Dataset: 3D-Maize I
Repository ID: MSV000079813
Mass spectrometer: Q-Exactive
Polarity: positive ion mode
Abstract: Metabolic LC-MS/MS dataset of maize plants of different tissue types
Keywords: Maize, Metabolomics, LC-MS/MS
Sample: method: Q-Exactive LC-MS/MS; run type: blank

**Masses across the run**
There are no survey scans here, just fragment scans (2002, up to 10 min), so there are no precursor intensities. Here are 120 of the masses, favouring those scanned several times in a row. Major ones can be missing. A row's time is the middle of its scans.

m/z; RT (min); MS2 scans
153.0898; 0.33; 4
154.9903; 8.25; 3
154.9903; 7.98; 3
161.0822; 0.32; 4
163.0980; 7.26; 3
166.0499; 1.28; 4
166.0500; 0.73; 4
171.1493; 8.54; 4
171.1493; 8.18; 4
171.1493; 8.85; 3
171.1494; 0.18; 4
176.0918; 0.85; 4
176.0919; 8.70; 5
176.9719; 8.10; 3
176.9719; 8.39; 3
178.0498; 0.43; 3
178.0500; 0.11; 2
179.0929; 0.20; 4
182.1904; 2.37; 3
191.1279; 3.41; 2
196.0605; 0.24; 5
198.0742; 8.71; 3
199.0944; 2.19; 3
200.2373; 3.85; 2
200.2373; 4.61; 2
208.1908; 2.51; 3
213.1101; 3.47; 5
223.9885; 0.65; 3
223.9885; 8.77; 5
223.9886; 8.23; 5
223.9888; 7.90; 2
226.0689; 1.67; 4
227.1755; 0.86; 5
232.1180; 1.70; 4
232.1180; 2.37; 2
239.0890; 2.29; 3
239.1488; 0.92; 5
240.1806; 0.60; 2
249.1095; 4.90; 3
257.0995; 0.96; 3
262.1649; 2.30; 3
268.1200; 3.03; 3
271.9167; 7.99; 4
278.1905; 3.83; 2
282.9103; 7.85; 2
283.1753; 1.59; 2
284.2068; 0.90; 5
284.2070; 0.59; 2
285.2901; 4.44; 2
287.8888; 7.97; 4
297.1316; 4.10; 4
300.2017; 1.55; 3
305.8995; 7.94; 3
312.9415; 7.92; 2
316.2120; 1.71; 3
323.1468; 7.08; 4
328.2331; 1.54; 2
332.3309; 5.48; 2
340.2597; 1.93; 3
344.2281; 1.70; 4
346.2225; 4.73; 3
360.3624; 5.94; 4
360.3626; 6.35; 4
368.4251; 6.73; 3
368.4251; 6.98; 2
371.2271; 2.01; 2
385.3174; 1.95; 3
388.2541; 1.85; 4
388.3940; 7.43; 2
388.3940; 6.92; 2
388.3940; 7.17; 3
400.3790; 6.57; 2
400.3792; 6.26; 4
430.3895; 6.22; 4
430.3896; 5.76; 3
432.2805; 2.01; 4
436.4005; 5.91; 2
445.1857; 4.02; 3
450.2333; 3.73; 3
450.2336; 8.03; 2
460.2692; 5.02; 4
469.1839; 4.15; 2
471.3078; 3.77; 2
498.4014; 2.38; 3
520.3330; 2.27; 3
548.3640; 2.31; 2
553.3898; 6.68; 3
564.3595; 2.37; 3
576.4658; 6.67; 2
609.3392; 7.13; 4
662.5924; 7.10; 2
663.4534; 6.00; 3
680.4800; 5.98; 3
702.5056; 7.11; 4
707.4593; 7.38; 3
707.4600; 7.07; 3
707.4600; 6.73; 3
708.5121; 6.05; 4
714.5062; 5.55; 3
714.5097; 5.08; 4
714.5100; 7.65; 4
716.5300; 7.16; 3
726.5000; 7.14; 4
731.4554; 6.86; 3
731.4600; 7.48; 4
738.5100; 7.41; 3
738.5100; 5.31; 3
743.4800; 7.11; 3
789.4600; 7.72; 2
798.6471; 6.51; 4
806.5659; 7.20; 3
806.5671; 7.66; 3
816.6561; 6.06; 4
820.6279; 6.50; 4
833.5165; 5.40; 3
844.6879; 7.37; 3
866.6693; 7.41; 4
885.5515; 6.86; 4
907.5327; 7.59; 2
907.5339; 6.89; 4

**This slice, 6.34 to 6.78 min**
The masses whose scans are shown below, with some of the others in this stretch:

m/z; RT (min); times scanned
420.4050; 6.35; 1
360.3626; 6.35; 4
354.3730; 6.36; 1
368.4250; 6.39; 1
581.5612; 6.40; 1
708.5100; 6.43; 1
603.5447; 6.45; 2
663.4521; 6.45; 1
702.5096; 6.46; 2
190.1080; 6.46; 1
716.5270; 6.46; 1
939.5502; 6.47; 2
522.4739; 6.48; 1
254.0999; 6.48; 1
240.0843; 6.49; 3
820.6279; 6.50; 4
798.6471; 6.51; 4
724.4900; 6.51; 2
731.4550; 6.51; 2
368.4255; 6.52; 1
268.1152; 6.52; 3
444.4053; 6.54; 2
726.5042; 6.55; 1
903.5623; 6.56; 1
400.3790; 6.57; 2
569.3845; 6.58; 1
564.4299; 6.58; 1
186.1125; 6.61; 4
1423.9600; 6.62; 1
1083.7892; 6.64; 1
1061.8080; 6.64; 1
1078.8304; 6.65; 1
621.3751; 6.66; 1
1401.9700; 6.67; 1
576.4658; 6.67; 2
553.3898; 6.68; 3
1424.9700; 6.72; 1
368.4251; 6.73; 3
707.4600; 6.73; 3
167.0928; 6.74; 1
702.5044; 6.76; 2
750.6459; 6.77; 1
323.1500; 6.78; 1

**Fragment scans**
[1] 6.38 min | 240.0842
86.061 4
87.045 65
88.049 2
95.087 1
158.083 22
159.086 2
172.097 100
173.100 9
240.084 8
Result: Likely formula C9H15NO5 ([M+Na]+, ion C9H15NNaO5+). Likely class: Carboxylic acids and derivatives. This ion alone may not settle the call.
Annotated peaks:
- 240.084 C9H15NNaO5+ (precursor)
- 172.097 C8H14NO3+ (CHNaO2 lost)
- 87.045 C4H7O2+ (C5H8NNaO3 lost)
- 86.061 C4H8NO+ (C5H7NaO4 lost)

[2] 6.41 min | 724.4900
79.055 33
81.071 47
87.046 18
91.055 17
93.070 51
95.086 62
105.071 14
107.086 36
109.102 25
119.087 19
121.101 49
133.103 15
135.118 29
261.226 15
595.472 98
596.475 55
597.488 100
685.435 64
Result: Composition C38H72NNaO8P+; not identified further. This ion alone may not settle the call.
Annotated peaks:
- 135.118 C10H15+
- 133.103 C10H13+
- 121.101 C9H13+
- 109.102 C8H13+
- 107.086 C8H11+
- 105.071 C8H9+
- 95.086 C7H11+
- 93.070 C7H9+
- 91.055 C7H7+
- 81.071 C6H9+
- 79.055 C6H7+

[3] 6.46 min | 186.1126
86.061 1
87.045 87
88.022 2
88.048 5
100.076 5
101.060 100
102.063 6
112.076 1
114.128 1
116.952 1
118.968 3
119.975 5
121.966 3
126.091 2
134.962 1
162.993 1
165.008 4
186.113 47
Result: Composition C9H16NO3+; not identified further.
Annotated peaks:
- 186.113 C9H16NO3+ (precursor)
- 101.060 C5H9O2+ (C4H7NO lost)
- 100.076 C5H10NO+ (C4H6O2 lost)
- 87.045 C4H7O2+ (C5H9NO lost)

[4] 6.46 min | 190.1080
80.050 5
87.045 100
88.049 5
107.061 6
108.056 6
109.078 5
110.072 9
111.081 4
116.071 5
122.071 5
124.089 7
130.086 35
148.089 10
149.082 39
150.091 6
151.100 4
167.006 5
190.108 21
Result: Composition C8H16NO4+; not identified further.
Annotated peaks:
- 190.108 C8H16NO4+ (precursor)
- 149.082 C6H13O4+ (C2H3N lost)
- 130.086 C6H12NO2+ (C2H4O2 lost)
- 116.071 C5H10NO2+ (C3H6O2 lost)
- 111.081 C7H11O+ (CH5NO3 lost)
- 87.045 C4H7O2+ (C4H9NO2 lost)
- 80.050 C5H6N+

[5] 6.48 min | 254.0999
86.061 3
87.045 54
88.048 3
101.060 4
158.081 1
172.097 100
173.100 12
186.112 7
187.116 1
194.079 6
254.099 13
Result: Composition C10H17NNaO5+; not identified further. This ion alone may not settle the call.
Annotated peaks:
- 254.099 C10H17NNaO5+ (precursor)
- 194.079 C8H13NNaO3+ (C2H4O2 lost)
- 172.097 C8H14NO3+ (C2H3NaO2 lost)
- 101.060 C5H9O2+ (C5H8NNaO3 lost)
- 87.045 C4H7O2+ (C6H10NNaO3 lost)

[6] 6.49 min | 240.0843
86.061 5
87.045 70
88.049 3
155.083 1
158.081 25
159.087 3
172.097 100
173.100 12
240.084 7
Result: Likely formula C9H15NO5 ([M+Na]+, ion C9H15NNaO5+). This ion alone may not settle the call.
Annotated peaks:
- 240.084 C9H15NNaO5+ (precursor)
- 172.097 C8H14NO3+ (CHNaO2 lost)
- 158.081 C7H12NO3+ (C2H3NaO2 lost)
- 87.045 C4H7O2+ (C5H8NNaO3 lost)
- 86.061 C4H8NO+ (C5H7NaO4 lost)

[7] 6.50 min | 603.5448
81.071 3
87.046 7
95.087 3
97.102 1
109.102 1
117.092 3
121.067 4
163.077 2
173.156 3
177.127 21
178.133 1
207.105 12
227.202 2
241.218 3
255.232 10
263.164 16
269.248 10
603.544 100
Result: Likely formula C36H72N2O3 ([M+Na]+, ion C36H72N2NaO3+). This ion alone may not settle the call.
Annotated peaks:
- 603.544 C36H72N2NaO3+ (precursor)
- 269.248 C17H33O2+
- 263.164 C14H24NaO3+
- 255.232 C16H31O2+
- 241.218 C15H29O2+
- 227.202 C14H27O2+
- 177.127 C12H17O+
- 163.077 C10H11O2+
- 117.092 C6H13O2+
- 109.102 C8H13+
- 97.102 C7H13+
- 95.087 C7H11+
- 87.046 C4H7O2+
- 81.071 C6H9+

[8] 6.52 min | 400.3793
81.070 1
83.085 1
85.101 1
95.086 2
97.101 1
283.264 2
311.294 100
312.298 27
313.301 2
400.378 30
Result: Tentative composition C24H50NO3+. A better scan would help confirm this.

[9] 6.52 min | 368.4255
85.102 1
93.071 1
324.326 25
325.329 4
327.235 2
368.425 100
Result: Tentative composition C25H54N+. A better scan would help confirm this.

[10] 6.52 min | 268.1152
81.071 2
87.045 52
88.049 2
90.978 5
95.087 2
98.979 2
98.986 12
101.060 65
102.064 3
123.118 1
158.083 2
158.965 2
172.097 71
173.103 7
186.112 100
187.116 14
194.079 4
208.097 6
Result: Likely formula C11H19NO5 ([M+Na]+, ion C11H19NNaO5+). Likely class: Carboxylic acids and derivatives. This ion alone may not settle the call.
Annotated peaks:
- 208.097 C11H14NO3+
- 172.097 C8H14NO3+ (C3H5NaO2 lost)
- 101.060 C5H9O2+ (C6H10NNaO3 lost)
- 87.045 C4H7O2+ (C7H12NNaO3 lost)

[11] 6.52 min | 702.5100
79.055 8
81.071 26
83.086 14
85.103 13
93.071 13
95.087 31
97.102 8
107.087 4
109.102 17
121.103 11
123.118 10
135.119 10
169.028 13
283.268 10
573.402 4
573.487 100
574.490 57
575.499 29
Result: Tentative composition C38H73NO8P+.
Annotated peaks:
- 123.118 C9H15+
- 109.102 C8H13+
- 107.087 C8H11+
- 97.102 C7H13+
- 83.086 C6H11+
- 81.071 C6H9+
- 79.055 C6H7+

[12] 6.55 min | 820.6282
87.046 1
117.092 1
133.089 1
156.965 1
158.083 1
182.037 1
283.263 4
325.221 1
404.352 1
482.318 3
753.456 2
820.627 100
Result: Composition C46H87NNaO9+; not identified further. This ion alone may not settle the call.

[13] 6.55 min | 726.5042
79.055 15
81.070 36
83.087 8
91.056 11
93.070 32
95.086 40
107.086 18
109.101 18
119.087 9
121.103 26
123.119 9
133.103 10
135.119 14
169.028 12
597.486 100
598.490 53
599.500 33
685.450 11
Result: Composition C40H73NO8P+; not identified further. Likely class: Glycerophospholipids.
Annotated peaks:
- 133.103 C10H13+
- 121.103 C9H13+
- 119.087 C9H11+
- 109.101 C8H13+
- 107.086 C8H11+
- 95.086 C7H11+
- 93.070 C7H9+
- 91.056 C7H7+
- 83.087 C6H11+
- 81.070 C6H9+
- 79.055 C6H7+

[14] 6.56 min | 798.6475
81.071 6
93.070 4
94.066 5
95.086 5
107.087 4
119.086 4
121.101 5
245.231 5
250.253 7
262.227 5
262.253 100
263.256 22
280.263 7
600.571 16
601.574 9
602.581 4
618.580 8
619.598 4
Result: Composition C46H88NO9+; not identified further.

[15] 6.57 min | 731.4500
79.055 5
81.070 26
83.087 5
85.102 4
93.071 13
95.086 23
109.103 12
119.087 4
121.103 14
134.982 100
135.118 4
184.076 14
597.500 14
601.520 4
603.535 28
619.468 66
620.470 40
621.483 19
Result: Fragments with one fitting formula: 95.086 C7H11+, 81.070 C6H9+, 79.055 C6H7+. No confident formula. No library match.

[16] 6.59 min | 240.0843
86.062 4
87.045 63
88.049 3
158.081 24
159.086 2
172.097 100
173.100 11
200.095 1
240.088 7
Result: Likely formula C9H15NO5 ([M+Na]+, ion C9H15NNaO5+). Likely class: Carboxylic acids and derivatives. This ion alone may not settle the call.
Annotated peaks:
- 240.088 C9H15NNaO5+ (precursor)
- 172.097 C8H14NO3+ (CHNaO2 lost)
- 158.081 C7H12NO3+ (C2H3NaO2 lost)
- 87.045 C4H7O2+ (C5H8NNaO3 lost)

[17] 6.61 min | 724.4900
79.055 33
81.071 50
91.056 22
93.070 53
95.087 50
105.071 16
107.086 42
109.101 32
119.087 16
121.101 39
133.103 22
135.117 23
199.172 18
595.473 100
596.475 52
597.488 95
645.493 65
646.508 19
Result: Tentative composition C40H71NO8P+.
Annotated peaks:
- 645.493 C39H68NO4P+•
- 135.117 C10H15+
- 121.101 C9H13+
- 109.101 C8H13+
- 107.086 C8H11+
- 105.071 C8H9+
- 95.087 C7H11+
- 93.070 C7H9+
- 91.056 C7H7+
- 81.071 C6H9+
- 79.055 C6H7+

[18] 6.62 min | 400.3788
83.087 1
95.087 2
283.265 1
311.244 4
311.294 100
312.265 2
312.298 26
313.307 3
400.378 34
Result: Tentative composition C24H50NO3+. A better scan would help confirm this.

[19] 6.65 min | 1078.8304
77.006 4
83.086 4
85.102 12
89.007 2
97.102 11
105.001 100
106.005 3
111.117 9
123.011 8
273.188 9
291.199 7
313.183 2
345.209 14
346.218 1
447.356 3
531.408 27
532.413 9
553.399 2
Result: [2M+NH4]+ of C30H58O5S; probably CCCCCCCCCCCCOC(=O)CCSCCC(=O)OCCCCCCC(O)CCCCC or a near isomer. This ion alone may not settle the call.
Annotated peaks:
- 345.209 C21H29O4+
- 123.011 C3H7O3S+
- 111.117 C8H15+
- 105.001 C3H5O2S+
- 97.102 C7H13+
- 85.102 C6H13+
- 83.086 C6H11+
- 77.006 C2H5OS+

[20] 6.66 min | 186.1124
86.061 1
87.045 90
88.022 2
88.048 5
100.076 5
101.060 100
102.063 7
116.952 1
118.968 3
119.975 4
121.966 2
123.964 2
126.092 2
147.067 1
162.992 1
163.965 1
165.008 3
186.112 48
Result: Composition C9H16NO3+; not identified further.
Annotated peaks:
- 186.112 C9H16NO3+ (precursor)
- 101.060 C5H9O2+ (C4H7NO lost)
- 100.076 C5H10NO+ (C4H6O2 lost)
- 87.045 C4H7O2+ (C5H9NO lost)

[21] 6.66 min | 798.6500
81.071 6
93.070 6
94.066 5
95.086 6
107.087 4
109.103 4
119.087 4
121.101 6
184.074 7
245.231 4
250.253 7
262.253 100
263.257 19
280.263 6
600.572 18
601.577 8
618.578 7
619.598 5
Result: Fragments with one fitting formula: 121.101 C9H13+, 95.086 C7H11+, 94.066 C6H8N+, 93.070 C7H9+, 81.071 C6H9+. No confident formula. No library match.

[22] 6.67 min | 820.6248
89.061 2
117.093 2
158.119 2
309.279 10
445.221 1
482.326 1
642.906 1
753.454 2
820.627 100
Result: Tentative composition C48H87NO7P+. A better scan would help confirm this.

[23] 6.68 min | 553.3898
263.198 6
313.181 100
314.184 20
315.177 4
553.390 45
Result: Composition C30H58NaO5S+; not identified further. This ion alone may not settle the call.

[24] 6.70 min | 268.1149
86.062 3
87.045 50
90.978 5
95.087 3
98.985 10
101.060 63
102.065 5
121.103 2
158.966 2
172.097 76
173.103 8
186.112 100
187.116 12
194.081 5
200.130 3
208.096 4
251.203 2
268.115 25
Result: Likely formula C11H19NO5 ([M+Na]+, ion C11H19NNaO5+). Likely class: Carboxylic acids and derivatives. This ion alone may not settle the call.
Annotated peaks:
- 268.115 C11H19NNaO5+ (precursor)
- 208.096 C9H15NNaO3+ (C2H4O2 lost)
- 186.112 C9H16NO3+ (C2H3NaO2 lost)
- 172.097 C8H14NO3+ (C3H5NaO2 lost)
- 101.060 C5H9O2+ (C6H10NNaO3 lost)
- 87.045 C4H7O2+ (C7H12NNaO3 lost)

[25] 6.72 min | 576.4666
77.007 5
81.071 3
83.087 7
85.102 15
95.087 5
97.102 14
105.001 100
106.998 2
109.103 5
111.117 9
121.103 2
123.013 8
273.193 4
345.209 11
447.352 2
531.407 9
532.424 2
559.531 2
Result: Likely formula C32H62O5S ([M+NH4]+, ion C32H66NO5S+). Likely class: Carboxylic acids and derivatives.
Annotated peaks:
- 111.117 C8H15+
- 109.103 C8H13+
- 105.001 C3H5O2S+
- 97.102 C7H13+
- 85.102 C6H13+
- 77.007 C2H5OS+
Candidates for C32H62O5S [M+NH4]+, with the chance of each:
- 0.19 CCCCCCCCCCCCCCOC(=O)CCS(=O)CCC(=O)OCCCCCCCCCCCC (in silico)
- 0.81 something else

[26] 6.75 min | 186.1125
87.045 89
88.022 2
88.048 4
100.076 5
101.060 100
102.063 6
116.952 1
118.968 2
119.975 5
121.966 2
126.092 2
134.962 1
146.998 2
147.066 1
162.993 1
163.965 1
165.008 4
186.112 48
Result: Composition C9H16NO3+; not identified further.
Annotated peaks:
- 186.112 C9H16NO3+ (precursor)
- 101.060 C5H9O2+ (C4H7NO lost)
- 100.076 C5H10NO+ (C4H6O2 lost)
- 87.045 C4H7O2+ (C5H9NO lost)

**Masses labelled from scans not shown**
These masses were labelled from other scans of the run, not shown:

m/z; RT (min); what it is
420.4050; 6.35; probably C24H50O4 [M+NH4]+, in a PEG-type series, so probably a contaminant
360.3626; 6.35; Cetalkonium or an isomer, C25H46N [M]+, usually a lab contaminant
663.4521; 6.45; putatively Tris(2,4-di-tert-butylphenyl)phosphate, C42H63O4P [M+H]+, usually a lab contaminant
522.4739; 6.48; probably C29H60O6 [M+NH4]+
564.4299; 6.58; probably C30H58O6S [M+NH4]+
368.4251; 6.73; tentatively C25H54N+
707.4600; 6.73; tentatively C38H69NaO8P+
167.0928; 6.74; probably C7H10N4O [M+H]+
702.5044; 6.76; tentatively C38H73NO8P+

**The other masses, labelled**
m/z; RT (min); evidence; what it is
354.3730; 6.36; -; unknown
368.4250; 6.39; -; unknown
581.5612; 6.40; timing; probably [M+H]+ of the molecule that gives 603.5447 (C36H72N2O3)
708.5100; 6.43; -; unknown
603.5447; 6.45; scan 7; probably C36H72N2O3 [M+Na]+
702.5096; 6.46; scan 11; tentatively C38H73NO8P+
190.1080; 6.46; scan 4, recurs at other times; C8H16NO4+ (perhaps background, or a peak's tail)
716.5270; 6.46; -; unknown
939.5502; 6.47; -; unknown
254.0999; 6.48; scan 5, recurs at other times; probably C10H17NNaO5+ (perhaps background, or a peak's tail)
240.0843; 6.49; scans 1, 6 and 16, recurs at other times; probably C9H15NO5 [M+Na]+ (perhaps background, or a peak's tail)
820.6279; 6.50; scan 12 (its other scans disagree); probably C46H87NNaO9+
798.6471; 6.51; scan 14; probably C46H88NO9+
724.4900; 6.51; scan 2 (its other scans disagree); probably C38H72NNaO8P+
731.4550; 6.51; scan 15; unknown
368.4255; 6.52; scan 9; tentatively C25H54N+
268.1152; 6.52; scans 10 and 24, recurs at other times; probably C11H19NO5 [M+Na]+ (perhaps background, or a peak's tail)
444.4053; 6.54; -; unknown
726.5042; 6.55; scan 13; C40H73NO8P+
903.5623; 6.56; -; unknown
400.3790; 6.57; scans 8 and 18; tentatively C24H50NO3+
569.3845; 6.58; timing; probably [M+Na]+ of the molecule that gives 564.4299 (C30H58O6S)
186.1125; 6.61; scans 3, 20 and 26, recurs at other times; C9H16NO3+ (perhaps background, or a peak's tail)
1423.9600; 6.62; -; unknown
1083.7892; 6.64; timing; probably [2M+Na]+ of the molecule that gives 1078.8304 (likely CCCCCCCCCCCCOC(=O)CCSCCC(=O)OCCCCCCC(O)CCCCC or an isomer), usually a lab contaminant
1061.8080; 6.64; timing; probably [2M+H]+ of the molecule that gives 1078.8304 (likely CCCCCCCCCCCCOC(=O)CCSCCC(=O)OCCCCCCC(O)CCCCC or an isomer), usually a lab contaminant
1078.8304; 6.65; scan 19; likely CCCCCCCCCCCCOC(=O)CCSCCC(=O)OCCCCCCC(O)CCCCC or an isomer, C30H58O5S [2M+NH4]+, usually a lab contaminant
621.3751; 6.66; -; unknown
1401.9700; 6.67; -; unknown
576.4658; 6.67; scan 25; probably C32H62O5S [M+NH4]+
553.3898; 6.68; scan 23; probably C30H58NaO5S+
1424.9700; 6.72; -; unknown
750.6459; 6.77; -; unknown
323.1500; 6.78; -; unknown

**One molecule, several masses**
- At 6.45 min, 2 masses probably come from one molecule, C36H72N2O3: 603.5447 [M+Na]+ and 581.5612 [M+H]+.
- At 6.58 min, 2 masses probably come from one molecule, C30H58O6S: 564.4299 [M+NH4]+ and 569.3845 [M+Na]+.
- At 6.65 min, 3 masses probably come from one molecule, likely CCCCCCCCCCCCOC(=O)CCSCCC(=O)OCCCCCCC(O)CCCCC or an isomer (C30H58O5S), usually a lab contaminant: 1078.8304 [2M+NH4]+, 1061.8080 [2M+H]+ and 1083.7892 [2M+Na]+.